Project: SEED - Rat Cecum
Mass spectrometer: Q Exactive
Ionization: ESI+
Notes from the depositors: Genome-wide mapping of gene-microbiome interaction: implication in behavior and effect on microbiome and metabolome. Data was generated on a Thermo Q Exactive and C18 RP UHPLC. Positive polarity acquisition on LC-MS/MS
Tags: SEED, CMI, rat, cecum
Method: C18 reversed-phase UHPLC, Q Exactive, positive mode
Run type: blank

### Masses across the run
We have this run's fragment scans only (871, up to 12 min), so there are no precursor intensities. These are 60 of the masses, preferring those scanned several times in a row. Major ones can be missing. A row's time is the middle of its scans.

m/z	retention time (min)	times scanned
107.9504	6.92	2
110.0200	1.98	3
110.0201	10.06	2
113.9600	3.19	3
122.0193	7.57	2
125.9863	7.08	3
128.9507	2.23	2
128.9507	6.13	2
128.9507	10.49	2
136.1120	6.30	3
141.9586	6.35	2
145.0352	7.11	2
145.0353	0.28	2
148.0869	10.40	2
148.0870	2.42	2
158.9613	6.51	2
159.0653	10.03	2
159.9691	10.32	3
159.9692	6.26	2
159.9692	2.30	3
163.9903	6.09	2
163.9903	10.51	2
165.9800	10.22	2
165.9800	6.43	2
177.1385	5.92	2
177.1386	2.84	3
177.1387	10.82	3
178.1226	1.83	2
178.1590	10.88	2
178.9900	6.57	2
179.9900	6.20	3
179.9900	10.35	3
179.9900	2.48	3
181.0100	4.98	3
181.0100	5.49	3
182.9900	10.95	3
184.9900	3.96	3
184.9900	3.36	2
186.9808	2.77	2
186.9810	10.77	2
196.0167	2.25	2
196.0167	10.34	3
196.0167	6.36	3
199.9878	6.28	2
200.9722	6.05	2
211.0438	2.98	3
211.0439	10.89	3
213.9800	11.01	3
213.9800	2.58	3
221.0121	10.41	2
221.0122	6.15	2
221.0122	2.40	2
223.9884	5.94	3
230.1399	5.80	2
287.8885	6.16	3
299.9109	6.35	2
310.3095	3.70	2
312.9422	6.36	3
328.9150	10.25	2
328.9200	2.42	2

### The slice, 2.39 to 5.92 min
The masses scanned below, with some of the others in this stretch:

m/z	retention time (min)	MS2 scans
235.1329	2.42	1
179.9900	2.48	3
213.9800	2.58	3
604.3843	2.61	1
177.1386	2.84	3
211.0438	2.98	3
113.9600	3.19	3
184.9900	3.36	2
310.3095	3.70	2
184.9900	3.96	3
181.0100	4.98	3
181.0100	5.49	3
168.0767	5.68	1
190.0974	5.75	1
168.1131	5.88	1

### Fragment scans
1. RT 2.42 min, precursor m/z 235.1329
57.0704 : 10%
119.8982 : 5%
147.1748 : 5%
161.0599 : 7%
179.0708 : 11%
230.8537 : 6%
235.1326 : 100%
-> Composition C14H19O3+; not identified further.
Peak formulas, by exact mass:
57.0704 C4H9+
161.0599 C10H9O2+
179.0708 C10H11O3+
235.1326 C14H19O3+ (precursor)

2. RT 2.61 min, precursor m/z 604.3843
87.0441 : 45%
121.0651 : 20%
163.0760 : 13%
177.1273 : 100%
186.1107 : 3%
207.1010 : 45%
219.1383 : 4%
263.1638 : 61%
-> [M+NH4]+ of C34H50O8: Cc1cc(CCC(=O)OCCOCCOCCOC(=O)CCc2cc(C)c(O)c(C(C)(C)C)c2)cc(C(C)(C)C)c1O, or an isomer much like it. Class: Benzene and substituted derivatives.
Peak formulas, by exact mass:
87.0441 C4H7O2+
121.0651 C8H9O+
163.0760 C10H11O2+
177.1273 C12H17O+
207.1010 C12H15O3+
263.1638 C16H23O3+
Structure candidates for C34H50O8 [M+NH4]+, most likely first:
Cc1cc(CCC(=O)OCCOCCOCCOC(=O)CCc2cc(C)c(O)c(C(C)(C)C)c2)cc(C(C)(C)C)c1O (43%)
none of these (57%)

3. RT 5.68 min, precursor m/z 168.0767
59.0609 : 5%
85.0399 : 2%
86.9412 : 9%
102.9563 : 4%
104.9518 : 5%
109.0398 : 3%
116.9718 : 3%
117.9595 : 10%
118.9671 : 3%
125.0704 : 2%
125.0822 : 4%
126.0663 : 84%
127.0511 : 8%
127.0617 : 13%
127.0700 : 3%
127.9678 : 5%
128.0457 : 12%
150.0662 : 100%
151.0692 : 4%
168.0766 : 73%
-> Ion C7H10N3O2+, likely [M+H]+ of C7H9N3O2; structure open.
Peak formulas, by exact mass:
59.0609 C2H7N2+
126.0663 C5H8N3O+
127.0511 C5H7N2O2+
128.0457 C4H6N3O2+
150.0662 C7H8N3O+
168.0766 C7H10N3O2+ (precursor)
Structure candidates for C7H9N3O2 [M+H]+, most likely first:
N-(6-methoxypyrimidin-4-yl)acetamide, COc1cc(NC(C)=O)ncn1 (6%)
CC(=O)c1c(N)nc(C)[nH]c1=O (in silico) (4%)
N-(2-methyl-6-oxo-1H-pyrimidin-4-yl)acetamide, CC(=O)Nc1cc(=O)[nH]c(C)n1 (in silico) (3%)
none of these (87%)

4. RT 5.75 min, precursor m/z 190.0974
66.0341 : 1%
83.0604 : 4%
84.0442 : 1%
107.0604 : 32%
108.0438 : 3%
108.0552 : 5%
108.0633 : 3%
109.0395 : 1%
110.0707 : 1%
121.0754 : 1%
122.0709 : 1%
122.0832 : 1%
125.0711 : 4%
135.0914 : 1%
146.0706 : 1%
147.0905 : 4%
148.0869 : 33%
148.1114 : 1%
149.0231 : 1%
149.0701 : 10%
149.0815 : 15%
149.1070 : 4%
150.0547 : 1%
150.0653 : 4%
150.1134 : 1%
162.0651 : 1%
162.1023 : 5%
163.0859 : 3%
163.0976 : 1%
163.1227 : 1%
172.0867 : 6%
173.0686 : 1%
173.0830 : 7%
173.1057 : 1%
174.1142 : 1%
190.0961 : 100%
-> Composition C10H12N3O+; not identified further.
Peak formulas, by exact mass:
83.0604 C4H7N2+
107.0604 C6H7N2+
108.0438 C6H6NO+
108.0552 C5H6N3+
121.0754 C7H9N2+
125.0711 C6H9N2O+
148.0869 C8H10N3+
149.0701 C8H9N2O+
150.0653 C7H8N3O+
162.1023 C9H12N3+
163.0859 C9H11N2O+
172.0867 C10H10N3+
190.0961 C10H12N3O+ (precursor)

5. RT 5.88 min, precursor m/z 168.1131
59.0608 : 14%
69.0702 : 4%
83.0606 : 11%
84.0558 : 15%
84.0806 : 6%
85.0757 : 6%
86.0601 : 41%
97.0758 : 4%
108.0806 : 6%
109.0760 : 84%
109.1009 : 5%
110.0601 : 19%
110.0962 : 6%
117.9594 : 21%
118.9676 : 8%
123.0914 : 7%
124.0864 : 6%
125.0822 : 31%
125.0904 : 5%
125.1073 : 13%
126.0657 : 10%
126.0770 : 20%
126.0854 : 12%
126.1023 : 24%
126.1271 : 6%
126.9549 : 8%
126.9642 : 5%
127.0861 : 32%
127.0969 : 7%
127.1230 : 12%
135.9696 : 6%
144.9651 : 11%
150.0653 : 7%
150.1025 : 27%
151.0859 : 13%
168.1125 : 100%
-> Composition C8H14N3O+; not identified further.
Peak formulas, by exact mass:
59.0608 C2H7N2+
69.0702 C5H9+
83.0606 C4H7N2+
84.0558 C3H6N3+
84.0806 C5H10N+
85.0757 C4H9N2+
86.0601 C4H8NO+
97.0758 C5H9N2+
108.0806 C7H10N+
109.0760 C6H9N2+
110.0601 C6H8NO+
110.0962 C7H12N+
123.0914 C7H11N2+
124.0864 C6H10N3+
125.1073 C7H13N2+
126.0657 C5H8N3O+
126.1023 C6H12N3+
127.0861 C6H11N2O+
150.1025 C8H12N3+
151.0859 C8H11N2O+
168.1125 C8H14N3O+ (precursor)

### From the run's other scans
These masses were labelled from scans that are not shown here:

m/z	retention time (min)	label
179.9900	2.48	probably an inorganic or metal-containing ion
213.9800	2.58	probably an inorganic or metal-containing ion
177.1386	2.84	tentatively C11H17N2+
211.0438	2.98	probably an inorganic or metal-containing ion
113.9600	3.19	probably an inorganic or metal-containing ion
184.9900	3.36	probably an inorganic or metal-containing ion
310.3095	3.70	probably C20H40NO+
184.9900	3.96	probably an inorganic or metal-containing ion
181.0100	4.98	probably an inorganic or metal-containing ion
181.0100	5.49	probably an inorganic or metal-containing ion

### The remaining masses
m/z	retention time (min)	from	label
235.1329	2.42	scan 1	C14H19O3+
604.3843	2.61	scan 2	Cc1cc(CCC(=O)OCCOCCOCCOC(=O)CCc2cc(C)c(O)c(C(C)(C)C)c2)cc(C(C)(C)C)c1O or an isomer, C34H50O8 [M+NH4]+, usually a lab contaminant
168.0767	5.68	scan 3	probably C7H9N3O2 [M+H]+
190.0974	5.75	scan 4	C10H12N3O+
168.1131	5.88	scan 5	C8H14N3O+